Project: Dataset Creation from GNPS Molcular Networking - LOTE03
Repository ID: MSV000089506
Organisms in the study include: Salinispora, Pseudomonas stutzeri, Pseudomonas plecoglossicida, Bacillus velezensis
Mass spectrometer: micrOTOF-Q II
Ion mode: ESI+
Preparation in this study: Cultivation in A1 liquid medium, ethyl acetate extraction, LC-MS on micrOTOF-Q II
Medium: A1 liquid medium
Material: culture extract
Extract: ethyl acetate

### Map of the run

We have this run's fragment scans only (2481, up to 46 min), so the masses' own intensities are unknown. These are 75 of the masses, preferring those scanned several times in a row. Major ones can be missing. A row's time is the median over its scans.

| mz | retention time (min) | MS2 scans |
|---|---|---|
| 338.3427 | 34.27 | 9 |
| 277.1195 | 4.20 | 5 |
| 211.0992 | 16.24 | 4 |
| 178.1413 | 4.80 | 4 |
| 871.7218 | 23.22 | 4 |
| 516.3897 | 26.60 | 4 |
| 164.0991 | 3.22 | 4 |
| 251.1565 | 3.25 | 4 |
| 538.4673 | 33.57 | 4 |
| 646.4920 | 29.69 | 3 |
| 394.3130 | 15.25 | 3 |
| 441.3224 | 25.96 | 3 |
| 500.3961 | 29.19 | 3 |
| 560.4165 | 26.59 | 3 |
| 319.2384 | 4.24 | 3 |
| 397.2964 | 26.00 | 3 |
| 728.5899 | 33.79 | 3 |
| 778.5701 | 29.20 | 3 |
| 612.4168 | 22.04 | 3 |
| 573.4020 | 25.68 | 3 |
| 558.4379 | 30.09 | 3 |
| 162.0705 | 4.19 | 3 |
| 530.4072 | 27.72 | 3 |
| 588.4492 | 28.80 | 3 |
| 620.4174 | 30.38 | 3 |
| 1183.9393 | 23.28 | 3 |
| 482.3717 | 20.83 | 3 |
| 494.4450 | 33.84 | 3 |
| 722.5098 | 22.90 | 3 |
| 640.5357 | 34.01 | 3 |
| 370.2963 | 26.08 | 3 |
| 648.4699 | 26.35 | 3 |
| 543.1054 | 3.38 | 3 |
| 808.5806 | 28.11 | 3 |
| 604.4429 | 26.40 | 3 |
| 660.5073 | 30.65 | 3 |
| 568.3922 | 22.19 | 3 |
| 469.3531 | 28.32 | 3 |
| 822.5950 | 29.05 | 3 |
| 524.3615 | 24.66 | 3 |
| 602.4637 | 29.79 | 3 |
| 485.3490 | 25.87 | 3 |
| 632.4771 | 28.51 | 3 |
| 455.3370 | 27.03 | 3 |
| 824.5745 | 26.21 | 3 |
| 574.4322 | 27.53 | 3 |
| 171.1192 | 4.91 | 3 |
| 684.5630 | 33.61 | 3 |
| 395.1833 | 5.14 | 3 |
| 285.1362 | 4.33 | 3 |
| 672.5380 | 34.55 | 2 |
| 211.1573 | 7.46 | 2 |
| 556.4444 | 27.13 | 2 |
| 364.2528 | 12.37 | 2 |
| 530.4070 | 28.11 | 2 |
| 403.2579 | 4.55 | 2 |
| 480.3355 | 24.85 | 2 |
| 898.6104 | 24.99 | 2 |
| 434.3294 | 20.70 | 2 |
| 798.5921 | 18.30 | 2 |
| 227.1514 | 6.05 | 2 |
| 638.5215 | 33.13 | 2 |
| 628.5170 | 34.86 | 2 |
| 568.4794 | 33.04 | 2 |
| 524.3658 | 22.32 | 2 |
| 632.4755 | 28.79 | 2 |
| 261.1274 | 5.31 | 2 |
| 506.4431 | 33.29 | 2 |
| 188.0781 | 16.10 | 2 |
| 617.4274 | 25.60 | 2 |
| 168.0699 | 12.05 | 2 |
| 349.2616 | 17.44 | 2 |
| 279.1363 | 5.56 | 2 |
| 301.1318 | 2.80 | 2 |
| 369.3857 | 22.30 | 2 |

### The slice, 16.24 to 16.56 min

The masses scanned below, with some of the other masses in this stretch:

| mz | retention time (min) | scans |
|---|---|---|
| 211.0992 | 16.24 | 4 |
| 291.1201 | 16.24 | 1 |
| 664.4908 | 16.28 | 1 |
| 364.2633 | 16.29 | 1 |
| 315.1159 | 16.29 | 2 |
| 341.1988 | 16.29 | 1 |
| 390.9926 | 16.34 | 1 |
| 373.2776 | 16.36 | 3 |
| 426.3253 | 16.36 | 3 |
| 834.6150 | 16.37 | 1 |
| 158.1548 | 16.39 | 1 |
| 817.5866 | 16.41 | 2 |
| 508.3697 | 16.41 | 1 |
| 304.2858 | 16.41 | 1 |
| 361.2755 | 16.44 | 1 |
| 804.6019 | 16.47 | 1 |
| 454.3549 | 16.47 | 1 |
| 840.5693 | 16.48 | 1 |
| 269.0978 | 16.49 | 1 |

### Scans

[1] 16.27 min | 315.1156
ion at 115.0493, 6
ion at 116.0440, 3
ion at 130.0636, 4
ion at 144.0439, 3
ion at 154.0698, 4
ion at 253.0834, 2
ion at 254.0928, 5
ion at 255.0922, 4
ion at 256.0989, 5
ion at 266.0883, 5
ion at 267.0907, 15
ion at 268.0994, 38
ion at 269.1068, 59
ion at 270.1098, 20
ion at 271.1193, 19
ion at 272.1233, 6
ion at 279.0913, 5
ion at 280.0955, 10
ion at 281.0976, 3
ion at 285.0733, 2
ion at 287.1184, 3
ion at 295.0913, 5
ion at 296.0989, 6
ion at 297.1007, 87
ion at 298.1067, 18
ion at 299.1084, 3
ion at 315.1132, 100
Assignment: Likely metal adduct ion.

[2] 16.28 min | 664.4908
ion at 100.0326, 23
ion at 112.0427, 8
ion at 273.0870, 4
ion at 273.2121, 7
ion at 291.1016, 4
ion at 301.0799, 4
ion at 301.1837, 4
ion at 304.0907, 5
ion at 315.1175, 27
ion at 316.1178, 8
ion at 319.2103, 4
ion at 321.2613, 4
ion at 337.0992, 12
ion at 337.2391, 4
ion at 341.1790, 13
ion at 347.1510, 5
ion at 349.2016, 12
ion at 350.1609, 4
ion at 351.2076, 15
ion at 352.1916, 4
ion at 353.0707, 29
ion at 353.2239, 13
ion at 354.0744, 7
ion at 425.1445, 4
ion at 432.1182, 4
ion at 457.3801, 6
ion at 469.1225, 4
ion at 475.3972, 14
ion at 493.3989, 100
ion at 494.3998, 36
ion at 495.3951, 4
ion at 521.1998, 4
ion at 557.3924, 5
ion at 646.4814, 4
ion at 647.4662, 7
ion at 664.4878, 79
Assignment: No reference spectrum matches. Tentative formulas, best first: C37H66N3O7+ 0.45; C35H71NO8P+ 0.40; C42H66NO5+ 0.15.

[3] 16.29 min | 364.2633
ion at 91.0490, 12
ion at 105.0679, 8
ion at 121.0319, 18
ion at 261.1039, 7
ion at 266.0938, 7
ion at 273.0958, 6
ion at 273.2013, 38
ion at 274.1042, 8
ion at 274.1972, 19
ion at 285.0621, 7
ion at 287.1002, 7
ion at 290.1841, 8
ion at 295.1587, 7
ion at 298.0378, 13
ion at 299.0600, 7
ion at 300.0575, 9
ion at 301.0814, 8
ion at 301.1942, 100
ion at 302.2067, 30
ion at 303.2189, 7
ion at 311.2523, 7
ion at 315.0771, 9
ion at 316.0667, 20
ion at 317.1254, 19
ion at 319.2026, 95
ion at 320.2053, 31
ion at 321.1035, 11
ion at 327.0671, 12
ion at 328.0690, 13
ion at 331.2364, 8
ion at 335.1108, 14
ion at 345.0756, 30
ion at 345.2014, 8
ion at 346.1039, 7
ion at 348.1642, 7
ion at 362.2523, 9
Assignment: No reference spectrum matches. No formula scored well. Losses from the precursor: C2H7N to 319.2026, C3H9NO2 to 273.2013.

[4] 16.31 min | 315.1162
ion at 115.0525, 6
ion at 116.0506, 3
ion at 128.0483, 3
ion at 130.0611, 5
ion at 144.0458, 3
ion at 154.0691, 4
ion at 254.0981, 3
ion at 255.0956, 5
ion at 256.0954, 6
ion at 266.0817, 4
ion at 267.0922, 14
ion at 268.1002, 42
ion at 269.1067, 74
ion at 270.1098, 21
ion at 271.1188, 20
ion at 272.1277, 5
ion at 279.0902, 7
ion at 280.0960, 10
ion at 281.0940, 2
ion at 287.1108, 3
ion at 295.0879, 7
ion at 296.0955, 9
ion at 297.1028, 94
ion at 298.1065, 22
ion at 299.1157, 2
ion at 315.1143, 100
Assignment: Likely metal adduct ion.

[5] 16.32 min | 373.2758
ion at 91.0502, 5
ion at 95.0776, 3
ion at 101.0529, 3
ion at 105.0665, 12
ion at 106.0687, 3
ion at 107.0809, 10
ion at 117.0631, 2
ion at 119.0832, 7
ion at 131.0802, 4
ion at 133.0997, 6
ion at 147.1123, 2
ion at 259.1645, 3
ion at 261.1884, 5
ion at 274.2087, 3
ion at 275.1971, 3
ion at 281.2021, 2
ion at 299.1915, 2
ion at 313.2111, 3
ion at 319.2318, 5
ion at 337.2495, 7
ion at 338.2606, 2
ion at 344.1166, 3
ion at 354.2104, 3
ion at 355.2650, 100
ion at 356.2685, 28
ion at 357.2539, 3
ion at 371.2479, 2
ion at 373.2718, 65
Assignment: C24H37O3+; most likely C24H36O3 as [M+H]+. No structure assigned.
Peak formulas, by exact mass: 373.2718 = C24H37O3+ (precursor) | 355.2650 = C24H35O2+ loss of H2O | 337.2495 = C24H33O+ loss of 2 H2O | 261.1884 = C17H25O2+ | 133.0997 = C10H13+

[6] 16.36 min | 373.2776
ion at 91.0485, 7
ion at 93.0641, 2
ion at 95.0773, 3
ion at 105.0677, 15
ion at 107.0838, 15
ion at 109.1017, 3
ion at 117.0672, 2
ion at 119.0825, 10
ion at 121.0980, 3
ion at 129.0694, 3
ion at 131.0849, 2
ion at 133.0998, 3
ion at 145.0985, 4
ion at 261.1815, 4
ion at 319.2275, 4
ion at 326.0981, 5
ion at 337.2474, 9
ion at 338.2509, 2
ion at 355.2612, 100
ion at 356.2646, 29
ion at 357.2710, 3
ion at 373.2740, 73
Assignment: C24H37O3+; most likely C24H36O3 as [M+H]+. No structure assigned.
Peak formulas, by exact mass: 373.2740 = C24H37O3+ (precursor) | 355.2612 = C24H35O2+ loss of H2O | 319.2275 = C20H31O3+ loss of C4H6 | 107.0838 = C8H11+

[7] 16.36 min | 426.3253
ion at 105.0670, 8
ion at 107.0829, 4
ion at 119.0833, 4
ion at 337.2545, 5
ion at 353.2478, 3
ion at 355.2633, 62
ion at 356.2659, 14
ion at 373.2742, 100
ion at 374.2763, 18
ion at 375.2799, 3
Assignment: [M+NH4]+ of C24H40O5; probably cholic acid, CC(CCC(=O)O)C1CCC2C3C(O)CC4CC(O)CCC4(C)C3CC(O)C12C or a near isomer. Likely class: Steroids and steroid derivatives.
Possible structures for C24H40O5 [M+NH4]+ (probability): 0.27 cholic acid, CC(CCC(=O)O)C1CCC2C3C(O)CC4CC(O)CCC4(C)C3CC(O)C12C | 0.09 avicholic acid, CC(CCC(=O)O)C1C(O)CC2C3C(O)CC4CC(O)CCC4(C)C3CCC21C | 0.08 1,3,12-Trihydroxycholan-24-oic acid, CC(CCC(=O)O)C1CCC2C3CCC4CC(O)CC(O)C4(C)C3CC(O)C12C | 0.06 Cygnocholic acid, CC(CCC(=O)O)C1CC(O)C2C3C(O)CC4CC(O)CCC4(C)C3CCC12C | 0.06 1beta,3alpha,7alpha-Trihydroxy-5beta-cholan-24-oic Acid, CC(CCC(=O)O)C1CCC2C3C(O)CC4CC(O)CC(O)C4(C)C3CCC12C | 0.44 not listed
Peak formulas, by exact mass: 373.2742 = C24H37O3+ loss of 2 H2O + NH3 | 355.2633 = C24H35O2+ | 337.2545 = C24H33O+

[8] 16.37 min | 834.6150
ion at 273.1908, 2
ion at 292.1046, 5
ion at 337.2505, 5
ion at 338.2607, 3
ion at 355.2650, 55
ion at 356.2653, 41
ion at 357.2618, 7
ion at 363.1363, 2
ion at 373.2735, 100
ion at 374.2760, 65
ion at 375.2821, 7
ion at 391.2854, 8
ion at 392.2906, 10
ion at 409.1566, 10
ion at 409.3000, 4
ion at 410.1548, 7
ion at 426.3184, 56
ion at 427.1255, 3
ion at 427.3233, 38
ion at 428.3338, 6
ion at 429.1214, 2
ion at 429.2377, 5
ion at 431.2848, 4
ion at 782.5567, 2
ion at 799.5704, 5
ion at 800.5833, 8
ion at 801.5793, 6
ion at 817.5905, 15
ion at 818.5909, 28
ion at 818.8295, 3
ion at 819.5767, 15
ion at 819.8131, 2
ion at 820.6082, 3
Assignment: Appears at about the same time as scan 7, and together they fit one molecule, C24H40O5, as [M+NH4]+ there and [2M+NH4]+ here. So this ion is probably C48H84NO10+.
Peak formulas, by exact mass: 817.5905 = C48H81O10+ loss of NH3 | 799.5704 = C48H79O9+ loss of H2O + NH3 | 427.3233 = C28H43O3+ | 391.2854 = C24H39O4+ | 373.2735 = C24H37O3+ | 355.2650 = C24H35O2+ | 337.2505 = C24H33O+ | 292.1046 = C11H18NO8+

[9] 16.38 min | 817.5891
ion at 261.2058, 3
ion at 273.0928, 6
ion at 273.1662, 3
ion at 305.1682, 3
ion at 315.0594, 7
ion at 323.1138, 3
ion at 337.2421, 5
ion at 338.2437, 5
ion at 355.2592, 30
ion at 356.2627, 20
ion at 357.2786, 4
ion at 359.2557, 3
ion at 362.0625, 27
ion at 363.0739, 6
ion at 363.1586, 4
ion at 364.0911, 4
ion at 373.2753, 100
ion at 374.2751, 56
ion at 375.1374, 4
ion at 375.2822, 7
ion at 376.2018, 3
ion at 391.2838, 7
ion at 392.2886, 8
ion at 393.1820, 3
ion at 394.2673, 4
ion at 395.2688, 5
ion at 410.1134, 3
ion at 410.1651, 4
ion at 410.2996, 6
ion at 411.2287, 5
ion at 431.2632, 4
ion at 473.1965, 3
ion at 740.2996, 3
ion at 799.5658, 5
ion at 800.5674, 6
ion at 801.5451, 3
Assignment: Elutes with scan 7, and together they fit one molecule, C24H40O5, as [M+NH4]+ there and [2M+H]+ here. The ion is then C48H81O10+.

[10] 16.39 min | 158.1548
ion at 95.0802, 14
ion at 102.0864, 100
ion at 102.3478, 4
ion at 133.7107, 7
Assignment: Ion formula probably C9H20NO+. Much of the strong signal is not assigned to this ion.

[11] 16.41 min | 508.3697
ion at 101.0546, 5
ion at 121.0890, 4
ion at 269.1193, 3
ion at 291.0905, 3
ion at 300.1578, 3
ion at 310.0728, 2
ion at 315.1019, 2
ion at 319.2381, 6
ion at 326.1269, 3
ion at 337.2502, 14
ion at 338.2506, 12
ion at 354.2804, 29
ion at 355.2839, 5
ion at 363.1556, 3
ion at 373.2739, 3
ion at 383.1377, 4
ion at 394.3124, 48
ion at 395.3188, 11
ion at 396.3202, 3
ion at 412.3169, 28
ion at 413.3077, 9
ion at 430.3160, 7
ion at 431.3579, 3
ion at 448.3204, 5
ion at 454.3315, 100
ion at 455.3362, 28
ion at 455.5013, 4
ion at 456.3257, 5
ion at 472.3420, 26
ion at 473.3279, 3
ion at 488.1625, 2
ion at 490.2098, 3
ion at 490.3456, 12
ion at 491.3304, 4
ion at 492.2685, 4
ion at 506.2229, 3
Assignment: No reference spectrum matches. Tentative formulas, best first: C29H50NO6+ 0.11.

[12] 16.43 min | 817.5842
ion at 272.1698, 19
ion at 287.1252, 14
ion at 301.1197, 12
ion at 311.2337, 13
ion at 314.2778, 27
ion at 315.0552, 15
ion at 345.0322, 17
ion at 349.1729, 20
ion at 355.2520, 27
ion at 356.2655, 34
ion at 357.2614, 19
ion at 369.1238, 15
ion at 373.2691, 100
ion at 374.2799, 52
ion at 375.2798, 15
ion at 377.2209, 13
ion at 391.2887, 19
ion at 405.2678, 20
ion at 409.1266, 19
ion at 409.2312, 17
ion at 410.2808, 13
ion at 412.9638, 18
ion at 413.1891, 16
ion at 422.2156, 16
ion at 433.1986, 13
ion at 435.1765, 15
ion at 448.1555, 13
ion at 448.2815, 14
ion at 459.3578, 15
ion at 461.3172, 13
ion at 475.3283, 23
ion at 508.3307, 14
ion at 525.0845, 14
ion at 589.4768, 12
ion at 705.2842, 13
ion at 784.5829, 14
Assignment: Appears at about the same time as scan 7, and together they fit one molecule, C24H40O5, as [M+NH4]+ there and [2M+H]+ here. The ion is then C48H81O10+.

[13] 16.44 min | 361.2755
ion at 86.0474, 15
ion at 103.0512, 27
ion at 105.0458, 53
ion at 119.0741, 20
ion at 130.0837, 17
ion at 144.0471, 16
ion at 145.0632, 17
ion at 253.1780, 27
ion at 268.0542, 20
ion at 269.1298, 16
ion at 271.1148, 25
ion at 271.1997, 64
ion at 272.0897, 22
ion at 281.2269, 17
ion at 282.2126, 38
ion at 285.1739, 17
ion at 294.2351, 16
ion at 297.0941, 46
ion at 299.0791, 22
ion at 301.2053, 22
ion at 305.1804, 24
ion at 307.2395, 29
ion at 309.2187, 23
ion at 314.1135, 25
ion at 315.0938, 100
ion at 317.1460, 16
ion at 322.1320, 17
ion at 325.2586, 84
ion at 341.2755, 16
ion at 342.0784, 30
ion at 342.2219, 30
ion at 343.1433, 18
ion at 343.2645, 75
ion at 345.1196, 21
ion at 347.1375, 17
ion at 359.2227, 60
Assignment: Ion formula probably C23H37O3+. Much of the strong signal is not assigned to this ion.

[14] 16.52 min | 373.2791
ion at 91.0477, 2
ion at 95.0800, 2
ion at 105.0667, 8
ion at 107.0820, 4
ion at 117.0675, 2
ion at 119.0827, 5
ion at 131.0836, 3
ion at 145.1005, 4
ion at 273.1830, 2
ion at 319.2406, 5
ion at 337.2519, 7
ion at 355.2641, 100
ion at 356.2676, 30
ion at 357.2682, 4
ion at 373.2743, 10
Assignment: Ion formula probably C24H37O3+. This scan alone may not settle the call.
Peak formulas, by exact mass: 373.2743 = C24H37O3+ (precursor) | 355.2641 = C24H35O2+ loss of H2O | 337.2519 = C24H33O+ loss of 2 H2O | 319.2406 = C24H31+ loss of 3 H2O

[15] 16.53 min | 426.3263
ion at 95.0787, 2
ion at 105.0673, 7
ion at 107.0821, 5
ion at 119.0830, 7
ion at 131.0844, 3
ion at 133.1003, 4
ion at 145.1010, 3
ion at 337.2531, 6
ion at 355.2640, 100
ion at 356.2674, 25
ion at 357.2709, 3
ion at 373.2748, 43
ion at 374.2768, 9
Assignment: [M+NH4]+ of C24H40O5; probably cholic acid, CC(CCC(=O)O)C1CCC2C3C(O)CC4CC(O)CCC4(C)C3CC(O)C12C or a near isomer. Likely class: Steroids and steroid derivatives.
Possible structures for C24H40O5 [M+NH4]+ (probability): 0.27 cholic acid, CC(CCC(=O)O)C1CCC2C3C(O)CC4CC(O)CCC4(C)C3CC(O)C12C | 0.09 avicholic acid, CC(CCC(=O)O)C1C(O)CC2C3C(O)CC4CC(O)CCC4(C)C3CCC21C | 0.08 1,3,12-Trihydroxycholan-24-oic acid, CC(CCC(=O)O)C1CCC2C3CCC4CC(O)CC(O)C4(C)C3CC(O)C12C | 0.06 Cygnocholic acid, CC(CCC(=O)O)C1CC(O)C2C3C(O)CC4CC(O)CCC4(C)C3CCC12C | 0.06 1beta,3alpha,7alpha-Trihydroxy-5beta-cholan-24-oic Acid, CC(CCC(=O)O)C1CCC2C3C(O)CC4CC(O)CC(O)C4(C)C3CCC12C | 0.44 not listed
Peak formulas, by exact mass: 373.2748 = C24H37O3+ loss of 2 H2O + NH3 | 355.2640 = C24H35O2+ | 337.2531 = C24H33O+

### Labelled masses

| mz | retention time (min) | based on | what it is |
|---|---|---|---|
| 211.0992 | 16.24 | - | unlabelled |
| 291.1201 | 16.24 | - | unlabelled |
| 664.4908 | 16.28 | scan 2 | unlabelled |
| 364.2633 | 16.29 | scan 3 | unlabelled |
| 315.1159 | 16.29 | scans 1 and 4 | probably a metal adduct ion |
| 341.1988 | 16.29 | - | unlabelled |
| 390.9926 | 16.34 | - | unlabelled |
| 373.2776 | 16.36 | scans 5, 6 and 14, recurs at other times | probably C24H36O3 [M+H]+ (perhaps background, or a peak's tail) |
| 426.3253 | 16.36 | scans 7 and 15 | likely cholic acid or an isomer, C24H40O5 [M+NH4]+ |
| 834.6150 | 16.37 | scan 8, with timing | probably [2M+NH4]+ of the molecule that gives 426.3253 (likely cholic acid or an isomer) |
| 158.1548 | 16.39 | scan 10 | tentatively C9H20NO+ (the spectrum may be mixed) |
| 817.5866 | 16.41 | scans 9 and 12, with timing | probably [2M+H]+ of the molecule that gives 426.3253 (likely cholic acid or an isomer) |
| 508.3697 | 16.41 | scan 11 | unlabelled |
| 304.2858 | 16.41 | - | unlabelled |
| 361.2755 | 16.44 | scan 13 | tentatively C23H37O3+ (the spectrum may be mixed) |
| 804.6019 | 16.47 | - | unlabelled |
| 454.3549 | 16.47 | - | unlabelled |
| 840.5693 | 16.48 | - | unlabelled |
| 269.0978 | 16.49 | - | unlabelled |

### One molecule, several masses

- At 16.36 min, 3 masses probably come from one molecule, likely cholic acid or an isomer (C24H40O5): 426.3253 [M+NH4]+, 817.5866 [2M+H]+ and 834.6150 [2M+NH4]+.